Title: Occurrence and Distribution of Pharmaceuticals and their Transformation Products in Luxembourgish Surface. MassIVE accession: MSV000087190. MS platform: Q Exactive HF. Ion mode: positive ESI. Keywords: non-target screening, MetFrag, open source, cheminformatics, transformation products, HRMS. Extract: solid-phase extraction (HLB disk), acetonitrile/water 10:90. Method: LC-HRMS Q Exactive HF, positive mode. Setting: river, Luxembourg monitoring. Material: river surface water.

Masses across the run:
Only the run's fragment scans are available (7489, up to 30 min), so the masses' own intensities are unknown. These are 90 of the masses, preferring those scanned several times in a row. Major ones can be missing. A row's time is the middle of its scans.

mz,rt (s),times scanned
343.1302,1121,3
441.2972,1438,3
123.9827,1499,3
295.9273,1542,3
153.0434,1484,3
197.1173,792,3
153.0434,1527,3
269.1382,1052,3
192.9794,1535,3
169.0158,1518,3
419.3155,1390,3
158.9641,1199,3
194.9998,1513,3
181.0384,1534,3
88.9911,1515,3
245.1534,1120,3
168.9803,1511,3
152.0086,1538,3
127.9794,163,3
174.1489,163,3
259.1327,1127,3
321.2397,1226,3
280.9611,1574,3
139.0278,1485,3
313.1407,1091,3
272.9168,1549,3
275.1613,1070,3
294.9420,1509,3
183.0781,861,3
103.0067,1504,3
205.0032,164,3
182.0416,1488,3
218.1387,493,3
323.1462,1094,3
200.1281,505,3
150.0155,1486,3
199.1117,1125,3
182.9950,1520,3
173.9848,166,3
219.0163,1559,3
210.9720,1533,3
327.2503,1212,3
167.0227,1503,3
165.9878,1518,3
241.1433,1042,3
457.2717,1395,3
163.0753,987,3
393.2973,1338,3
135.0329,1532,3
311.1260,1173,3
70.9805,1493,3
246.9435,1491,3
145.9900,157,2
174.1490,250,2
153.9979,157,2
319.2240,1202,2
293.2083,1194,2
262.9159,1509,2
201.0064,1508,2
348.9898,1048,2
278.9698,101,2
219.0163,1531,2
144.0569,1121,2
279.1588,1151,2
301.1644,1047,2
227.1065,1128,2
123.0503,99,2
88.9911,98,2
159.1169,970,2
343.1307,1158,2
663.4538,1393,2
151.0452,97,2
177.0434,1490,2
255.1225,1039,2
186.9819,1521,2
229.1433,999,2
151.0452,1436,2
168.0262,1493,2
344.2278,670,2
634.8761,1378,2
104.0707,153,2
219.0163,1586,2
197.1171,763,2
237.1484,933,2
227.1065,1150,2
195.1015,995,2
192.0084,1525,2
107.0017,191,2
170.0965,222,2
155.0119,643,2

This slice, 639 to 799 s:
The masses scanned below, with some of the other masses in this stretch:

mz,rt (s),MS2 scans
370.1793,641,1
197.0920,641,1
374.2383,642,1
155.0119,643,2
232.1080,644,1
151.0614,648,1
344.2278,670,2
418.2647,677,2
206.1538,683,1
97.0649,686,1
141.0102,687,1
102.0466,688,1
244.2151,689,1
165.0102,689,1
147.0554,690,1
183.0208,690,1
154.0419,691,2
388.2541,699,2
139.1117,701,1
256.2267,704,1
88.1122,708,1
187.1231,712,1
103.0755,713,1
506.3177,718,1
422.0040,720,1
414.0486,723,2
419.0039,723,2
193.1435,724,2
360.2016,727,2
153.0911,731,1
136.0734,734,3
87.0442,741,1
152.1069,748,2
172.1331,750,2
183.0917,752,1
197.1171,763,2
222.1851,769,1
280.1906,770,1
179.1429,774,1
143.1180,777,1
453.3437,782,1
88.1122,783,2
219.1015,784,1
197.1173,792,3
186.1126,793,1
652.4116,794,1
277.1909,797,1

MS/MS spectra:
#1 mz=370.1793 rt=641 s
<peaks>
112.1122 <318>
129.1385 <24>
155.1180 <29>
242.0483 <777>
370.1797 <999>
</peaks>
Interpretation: Best structure, with high confidence: Amisulpride, CCN1CCCC1CNC(=O)c1cc(S(=O)(=O)CC)c(N)cc1OC (C17H27N3O4S, [M+H]+). Likely class: Benzene and substituted derivatives.
Fragment ions:
370.1797 = precursor
242.0483 = C10H12NO4S+ from *C(=O)c1cc(S(=O)(=O)CC)c(N)cc1OC
112.1122 = C7H14N+ from *CC1CCCN1CC
Possible structures for C17H27N3O4S [M+H]+ (probability):
0.97 Amisulpride, CCN1CCCC1CNC(=O)c1cc(S(=O)(=O)CC)c(N)cc1OC
0.03 something else

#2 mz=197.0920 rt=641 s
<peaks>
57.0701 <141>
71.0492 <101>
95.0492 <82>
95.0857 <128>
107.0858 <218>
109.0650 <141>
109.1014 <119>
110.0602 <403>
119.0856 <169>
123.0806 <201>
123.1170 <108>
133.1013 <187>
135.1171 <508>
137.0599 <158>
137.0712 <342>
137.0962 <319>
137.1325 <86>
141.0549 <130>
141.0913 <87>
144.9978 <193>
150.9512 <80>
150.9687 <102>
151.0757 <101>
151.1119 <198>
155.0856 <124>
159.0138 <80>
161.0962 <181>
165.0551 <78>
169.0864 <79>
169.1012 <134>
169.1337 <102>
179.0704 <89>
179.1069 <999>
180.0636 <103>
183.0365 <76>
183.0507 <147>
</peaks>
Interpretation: Tentative composition C9H13N2O3+.

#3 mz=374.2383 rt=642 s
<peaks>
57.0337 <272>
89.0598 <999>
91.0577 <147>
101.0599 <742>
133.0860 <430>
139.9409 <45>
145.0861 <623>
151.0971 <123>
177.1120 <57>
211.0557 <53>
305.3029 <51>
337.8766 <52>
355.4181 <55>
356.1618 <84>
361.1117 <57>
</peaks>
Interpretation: Likely formula C15H32O9 ([M+NH4]+, ion C15H36NO9+).
Fragment ions:
177.1120 = C8H17O4+
151.0971 = C6H15O4+
145.0861 = C7H13O3+
133.0860 = C6H13O3+
101.0599 = C5H9O2+
89.0598 = C4H9O2+
57.0337 = C3H5O+
Possible structures for C15H32O9 [M+NH4]+ (probability):
0.32 1,3-bis[2-[2-(2-hydroxyethoxy)ethoxy]ethoxy]propan-2-ol, OCCOCCOCCOCC(O)COCCOCCOCCO
0.07 OCCOCCOCC(COCCOCCO)OCCOCCO
0.04 OCCOCCOCCOCCOCCOCCOCC(O)CO
0.57 something else

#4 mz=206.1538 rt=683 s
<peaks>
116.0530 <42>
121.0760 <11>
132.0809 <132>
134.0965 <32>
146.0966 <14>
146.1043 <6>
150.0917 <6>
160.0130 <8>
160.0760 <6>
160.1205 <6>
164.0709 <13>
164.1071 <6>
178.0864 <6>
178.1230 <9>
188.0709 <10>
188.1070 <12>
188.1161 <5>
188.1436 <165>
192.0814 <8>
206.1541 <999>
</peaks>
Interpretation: Likely formula C13H19NO ([M+H]+, ion C13H20NO+).
Fragment ions:
206.1541 = precursor
188.1436 = C13H18N+ loss of H2O
178.1230 = C11H16NO+ loss of C2H4
146.0966 = C10H12N+ loss of C3H8O
134.0965 = C9H12N+ loss of C4H8O
132.0809 = C9H10N+ loss of C4H10O

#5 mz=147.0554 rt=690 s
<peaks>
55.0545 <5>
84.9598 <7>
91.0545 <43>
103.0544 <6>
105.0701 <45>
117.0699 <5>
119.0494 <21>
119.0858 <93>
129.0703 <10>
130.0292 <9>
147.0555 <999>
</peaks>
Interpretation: Likely formula C8H6N2O ([M+H]+, ion C8H7N2O+).

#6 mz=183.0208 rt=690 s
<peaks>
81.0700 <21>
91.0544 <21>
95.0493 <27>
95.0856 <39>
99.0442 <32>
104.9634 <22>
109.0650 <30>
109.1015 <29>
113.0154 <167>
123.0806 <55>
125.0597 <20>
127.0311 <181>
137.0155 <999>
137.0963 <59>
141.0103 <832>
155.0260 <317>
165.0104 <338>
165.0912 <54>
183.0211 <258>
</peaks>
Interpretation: Likely formula C9H7ClO2 ([M+H]+, ion C9H8ClO2+).
Fragment ions:
183.0211 = precursor
165.0104 = C9H6ClO+ loss of H2O
155.0260 = C8H8ClO+ loss of CO
141.0103 = C7H6ClO+ loss of C2H2O
137.0155 = C8H6Cl+ loss of CH2O2
127.0311 = C7H8Cl+ loss of C2O2
113.0154 = C6H6Cl+ loss of C3H2O2

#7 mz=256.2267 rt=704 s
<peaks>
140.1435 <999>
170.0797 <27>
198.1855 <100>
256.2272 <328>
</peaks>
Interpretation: Likely formula C15H29NO2 ([M+H]+, ion C15H30NO2+).
Fragment ions:
256.2272 = precursor
198.1855 = C12H24NO+ loss of C3H6O
140.1435 = C9H18N+

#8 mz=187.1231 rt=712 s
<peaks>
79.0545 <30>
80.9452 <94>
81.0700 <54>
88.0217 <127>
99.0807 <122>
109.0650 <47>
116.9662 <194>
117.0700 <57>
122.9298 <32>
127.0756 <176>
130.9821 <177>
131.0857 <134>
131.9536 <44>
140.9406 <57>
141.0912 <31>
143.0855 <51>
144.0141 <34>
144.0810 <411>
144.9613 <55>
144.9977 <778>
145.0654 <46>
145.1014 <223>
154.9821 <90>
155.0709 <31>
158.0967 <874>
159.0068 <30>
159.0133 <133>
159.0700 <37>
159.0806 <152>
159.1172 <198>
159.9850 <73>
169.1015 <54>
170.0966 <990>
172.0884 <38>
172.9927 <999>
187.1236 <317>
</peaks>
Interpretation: Likely formula C12H14N2 ([M+H]+, ion C12H15N2+).

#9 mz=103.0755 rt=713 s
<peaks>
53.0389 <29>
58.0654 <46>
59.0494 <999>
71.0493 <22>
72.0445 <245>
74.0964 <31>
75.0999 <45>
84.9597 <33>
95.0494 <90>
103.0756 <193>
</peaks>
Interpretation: The ion is C5H11O2+. Possibly formed in the source.
Fragment ions:
103.0756 = precursor
59.0494 = C3H7O+ loss of C2H4O

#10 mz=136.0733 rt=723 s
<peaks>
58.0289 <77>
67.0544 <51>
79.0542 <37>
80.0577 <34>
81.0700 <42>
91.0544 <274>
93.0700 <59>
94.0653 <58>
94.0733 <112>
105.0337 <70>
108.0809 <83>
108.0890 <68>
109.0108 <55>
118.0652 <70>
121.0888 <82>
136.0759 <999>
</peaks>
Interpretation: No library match. Formula: undetermined. By mass alone: 94.0653 C6H8N+, 81.0700 C6H9+, 67.0544 C5H7+, 58.0289 C2H4NO+.

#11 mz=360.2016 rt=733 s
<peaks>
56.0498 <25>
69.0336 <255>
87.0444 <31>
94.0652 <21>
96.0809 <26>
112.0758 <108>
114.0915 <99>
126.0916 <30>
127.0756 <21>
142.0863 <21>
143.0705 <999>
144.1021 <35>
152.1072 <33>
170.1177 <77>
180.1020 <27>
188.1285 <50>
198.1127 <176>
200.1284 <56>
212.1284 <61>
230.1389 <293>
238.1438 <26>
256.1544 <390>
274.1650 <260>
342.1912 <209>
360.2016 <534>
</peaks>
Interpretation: Likely formula C17H29NO7 ([M+H]+, ion C17H30NO7+).
Fragment ions:
360.2016 = precursor
342.1912 = C17H28NO6+ loss of H2O
274.1650 = C13H24NO5+ loss of C4H6O2
256.1544 = C13H22NO4+
230.1389 = C11H20NO4+
212.1284 = C11H18NO3+
200.1284 = C10H18NO3+
198.1127 = C10H16NO3+
188.1285 = C9H18NO3+
170.1177 = C9H16NO2+
143.0705 = C7H11O3+
114.0915 = C6H12NO+
112.0758 = C6H10NO+
69.0336 = C4H5O+
Possible structures for C17H29NO7 [M+H]+ (probability):
0.14 C=C(C)C(=O)OCC(O)CN(CC(C)O)CC(O)COC(=O)C(=C)C (in silico)
0.86 something else

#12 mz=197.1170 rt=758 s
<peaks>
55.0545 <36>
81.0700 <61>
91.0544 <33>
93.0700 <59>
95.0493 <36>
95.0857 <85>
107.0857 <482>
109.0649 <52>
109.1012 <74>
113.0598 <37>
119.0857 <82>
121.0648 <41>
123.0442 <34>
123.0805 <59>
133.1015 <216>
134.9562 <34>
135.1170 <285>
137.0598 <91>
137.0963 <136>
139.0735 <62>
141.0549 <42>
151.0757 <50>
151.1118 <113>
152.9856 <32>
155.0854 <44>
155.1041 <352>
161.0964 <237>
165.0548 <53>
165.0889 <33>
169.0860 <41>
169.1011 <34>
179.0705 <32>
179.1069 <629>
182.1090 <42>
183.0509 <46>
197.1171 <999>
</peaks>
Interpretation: Likely formula C11H16O3 ([M+H]+, ion C11H17O3+).
Fragment ions:
197.1171 = precursor
179.1069 = C11H15O2+ loss of H2O
169.0860 = C9H13O3+ loss of C2H4
161.0964 = C11H13O+ loss of 2 H2O
151.1118 = C10H15O+ loss of CH2O2
151.0757 = C9H11O2+ loss of C2H6O
141.0549 = C7H9O3+ loss of C4H8
137.0963 = C9H13O+ loss of C2H4O2
137.0598 = C8H9O2+ loss of C3H8O
135.1170 = C10H15+ loss of CH2O3
133.1015 = C10H13+ loss of CH2O2 + H2O
123.0805 = C8H11O+ loss of C3H6O2
123.0442 = C7H7O2+ loss of C4H10O
121.0648 = C8H9O+ loss of C3H8O2
119.0857 = C9H11+ loss of C2H6O3
113.0598 = C6H9O2+ loss of C5H8O
109.1012 = C8H13+ loss of C3H4O3
109.0649 = C7H9O+ loss of C4H8O2
107.0857 = C8H11+ loss of C3H6O3
95.0857 = C7H11+
95.0493 = C6H7O+
93.0700 = C7H9+
91.0544 = C7H7+
81.0700 = C6H9+
55.0545 = C4H7+
Possible structures for C11H16O3 [M+H]+ (probability):
0.26 Loliolide, CC1(C)CC(O)CC2(C)OC(=O)C=C12
0.03 2-acetyl-4,4,6-trimethylcyclohexane-1,3-dione, CC(=O)C1C(=O)C(C)CC(C)(C)C1=O
0.71 something else

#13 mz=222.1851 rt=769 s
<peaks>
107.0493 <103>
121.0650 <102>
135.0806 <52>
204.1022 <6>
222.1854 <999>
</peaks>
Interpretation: The ion is C14H24NO+.
Fragment ions:
222.1854 = precursor
135.0806 = C9H11O+ loss of C5H13N
121.0650 = C8H9O+
107.0493 = C7H7O+

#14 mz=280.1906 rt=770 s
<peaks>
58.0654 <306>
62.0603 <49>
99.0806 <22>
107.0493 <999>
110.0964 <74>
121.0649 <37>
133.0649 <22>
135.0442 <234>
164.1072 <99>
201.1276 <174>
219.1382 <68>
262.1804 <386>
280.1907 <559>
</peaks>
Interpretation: The ion is C16H26NO3+.
Fragment ions:
280.1907 = precursor
262.1804 = C16H24NO2+ loss of H2O
219.1382 = C14H19O2+ loss of C2H7NO
201.1276 = C14H17O+
164.1072 = C10H14NO+
135.0442 = C8H7O2+
110.0964 = C7H12N+
107.0493 = C7H7O+
62.0603 = C2H8NO+
58.0654 = C3H8N+

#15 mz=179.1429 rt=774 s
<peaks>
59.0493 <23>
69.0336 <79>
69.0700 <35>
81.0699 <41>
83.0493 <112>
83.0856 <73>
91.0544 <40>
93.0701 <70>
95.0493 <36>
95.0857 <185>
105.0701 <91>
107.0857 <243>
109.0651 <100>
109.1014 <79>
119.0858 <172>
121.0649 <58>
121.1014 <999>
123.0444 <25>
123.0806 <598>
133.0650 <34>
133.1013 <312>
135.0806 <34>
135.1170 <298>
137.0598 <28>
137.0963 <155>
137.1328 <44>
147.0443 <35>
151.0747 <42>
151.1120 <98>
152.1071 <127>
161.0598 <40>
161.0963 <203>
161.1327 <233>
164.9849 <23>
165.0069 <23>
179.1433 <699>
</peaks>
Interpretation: Likely formula C12H18O ([M+H]+, ion C12H19O+).
Fragment ions:
179.1433 = precursor
161.1327 = C12H17+ loss of H2O
151.1120 = C10H15O+ loss of C2H4
137.1328 = C10H17+ loss of C2H2O
137.0963 = C9H13O+ loss of C3H6
135.1170 = C10H15+ loss of C2H4O
133.1013 = C10H13+ loss of C2H6O
123.0806 = C8H11O+ loss of C4H8
121.1014 = C9H13+ loss of C3H6O
121.0649 = C8H9O+ loss of C4H10
119.0858 = C9H11+ loss of C3H8O
109.1014 = C8H13+ loss of C4H6O
109.0651 = C7H9O+ loss of C5H10
107.0857 = C8H11+ loss of C4H8O
105.0701 = C8H9+ loss of C4H10O
95.0857 = C7H11+ loss of C5H8O
93.0701 = C7H9+ loss of C5H10O
83.0856 = C6H11+ loss of C6H8O
83.0493 = C5H7O+ loss of C7H12
81.0699 = C6H9+ loss of C6H10O
69.0336 = C4H5O+

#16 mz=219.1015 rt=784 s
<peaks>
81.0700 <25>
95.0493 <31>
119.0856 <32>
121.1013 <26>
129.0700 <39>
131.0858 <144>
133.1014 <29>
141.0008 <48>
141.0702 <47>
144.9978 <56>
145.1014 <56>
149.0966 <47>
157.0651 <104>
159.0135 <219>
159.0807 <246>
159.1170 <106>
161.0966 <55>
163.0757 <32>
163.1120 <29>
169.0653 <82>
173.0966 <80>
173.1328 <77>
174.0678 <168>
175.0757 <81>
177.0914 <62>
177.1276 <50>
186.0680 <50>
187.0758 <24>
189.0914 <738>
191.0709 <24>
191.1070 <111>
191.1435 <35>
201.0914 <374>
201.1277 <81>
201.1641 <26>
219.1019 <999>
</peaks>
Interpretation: The ion is C13H15O3+.
Fragment ions:
219.1019 = precursor
201.0914 = C13H13O2+ loss of H2O
191.1070 = C12H15O2+ loss of CO
189.0914 = C12H13O2+ loss of CH2O
177.0914 = C11H13O2+ loss of C2H2O
175.0757 = C11H11O2+ loss of C2H4O
174.0678 = C11H10O2+•
173.0966 = C12H13O+ loss of CH2O2
169.0653 = C12H9O+
163.0757 = C10H11O2+ loss of C3H4O
161.0966 = C11H13O+ loss of C2H2O2
159.0807 = C11H11O+ loss of C2H4O2
157.0651 = C11H9O+ loss of C2H6O2
149.0966 = C10H13O+ loss of C3H2O2
145.1014 = C11H13+ loss of C2H2O3
141.0702 = C11H9+ loss of C2H6O3
131.0858 = C10H11+ loss of C3H4O3
129.0700 = C10H9+ loss of C3H6O3
119.0856 = C9H11+
95.0493 = C6H7O+

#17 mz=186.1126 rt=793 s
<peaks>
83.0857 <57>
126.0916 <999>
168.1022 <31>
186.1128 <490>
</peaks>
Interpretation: The ion is C9H16NO3+.
Fragment ions:
186.1128 = precursor
126.0916 = C7H12NO+ loss of C2H4O2
83.0857 = C6H11+

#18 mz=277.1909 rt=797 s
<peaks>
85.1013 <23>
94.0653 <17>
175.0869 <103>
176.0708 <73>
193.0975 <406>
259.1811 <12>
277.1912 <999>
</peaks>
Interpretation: Likely formula C16H24N2O2 ([M+H]+, ion C16H25N2O2+).
Fragment ions:
277.1912 = precursor
193.0975 = C10H13N2O2+ loss of C6H12
176.0708 = C10H10NO2+
175.0869 = C10H11N2O+
94.0653 = C6H8N+
85.1013 = C6H13+

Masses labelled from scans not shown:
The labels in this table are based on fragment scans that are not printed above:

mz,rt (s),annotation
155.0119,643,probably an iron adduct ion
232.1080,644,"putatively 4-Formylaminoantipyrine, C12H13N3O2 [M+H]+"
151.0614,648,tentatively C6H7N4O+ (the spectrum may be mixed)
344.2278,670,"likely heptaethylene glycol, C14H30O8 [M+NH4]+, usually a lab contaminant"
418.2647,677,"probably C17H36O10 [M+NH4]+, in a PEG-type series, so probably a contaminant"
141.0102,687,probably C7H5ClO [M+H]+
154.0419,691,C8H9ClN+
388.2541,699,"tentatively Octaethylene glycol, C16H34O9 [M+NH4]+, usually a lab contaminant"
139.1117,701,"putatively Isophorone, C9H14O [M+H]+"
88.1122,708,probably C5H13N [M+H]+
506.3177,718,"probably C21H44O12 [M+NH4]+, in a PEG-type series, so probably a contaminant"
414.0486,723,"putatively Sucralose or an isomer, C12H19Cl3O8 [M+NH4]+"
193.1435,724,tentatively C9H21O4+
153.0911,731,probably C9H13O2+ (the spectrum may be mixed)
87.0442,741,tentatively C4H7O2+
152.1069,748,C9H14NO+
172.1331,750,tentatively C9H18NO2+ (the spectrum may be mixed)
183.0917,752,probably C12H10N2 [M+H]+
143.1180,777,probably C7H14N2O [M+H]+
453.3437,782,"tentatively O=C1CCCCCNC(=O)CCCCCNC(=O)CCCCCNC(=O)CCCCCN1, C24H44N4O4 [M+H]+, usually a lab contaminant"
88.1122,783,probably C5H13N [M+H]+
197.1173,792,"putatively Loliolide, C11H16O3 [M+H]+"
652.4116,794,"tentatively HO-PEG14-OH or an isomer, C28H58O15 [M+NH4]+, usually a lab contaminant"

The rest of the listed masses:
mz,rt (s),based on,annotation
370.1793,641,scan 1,"Amisulpride, C17H27N3O4S [M+H]+"
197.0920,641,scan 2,tentatively C9H13N2O3+
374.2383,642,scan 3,"probably C15H32O9 [M+NH4]+, in a PEG-type series, so probably a contaminant"
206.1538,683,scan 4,probably C13H19NO [M+H]+
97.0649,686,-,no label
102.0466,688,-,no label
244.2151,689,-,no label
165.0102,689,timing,probably [M+H-H2O]+ of the molecule that gives 183.0208 (C9H7ClO2)
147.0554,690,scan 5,probably C8H6N2O [M+H]+
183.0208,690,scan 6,probably C9H7ClO2 [M+H]+
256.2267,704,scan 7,probably C15H29NO2 [M+H]+
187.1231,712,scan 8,probably C12H14N2 [M+H]+
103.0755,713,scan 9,C5H11O2+
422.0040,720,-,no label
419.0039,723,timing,probably [M+Na]+ of the molecule that gives 414.0486 (putatively Sucralose or an isomer)
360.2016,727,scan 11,probably C17H29NO7 [M+H]+
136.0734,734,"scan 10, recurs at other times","no label (perhaps background, or a peak's tail)"
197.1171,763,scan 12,probably C11H16O3 [M+H]+
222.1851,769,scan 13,C14H24NO+
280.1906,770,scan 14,C16H26NO3+
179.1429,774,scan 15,probably C12H18O [M+H]+
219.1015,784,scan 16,C13H15O3+
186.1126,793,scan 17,C9H16NO3+
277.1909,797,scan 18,probably C16H24N2O2 [M+H]+

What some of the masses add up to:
- At 690 s, 2 masses probably come from one molecule, C9H7ClO2: 183.0208 [M+H]+ and 165.0102 [M+H-H2O]+.
- At 723 s, 2 masses probably come from one molecule, putatively Sucralose or an isomer (C12H19Cl3O8): 414.0486 [M+NH4]+ and 419.0039 [M+Na]+.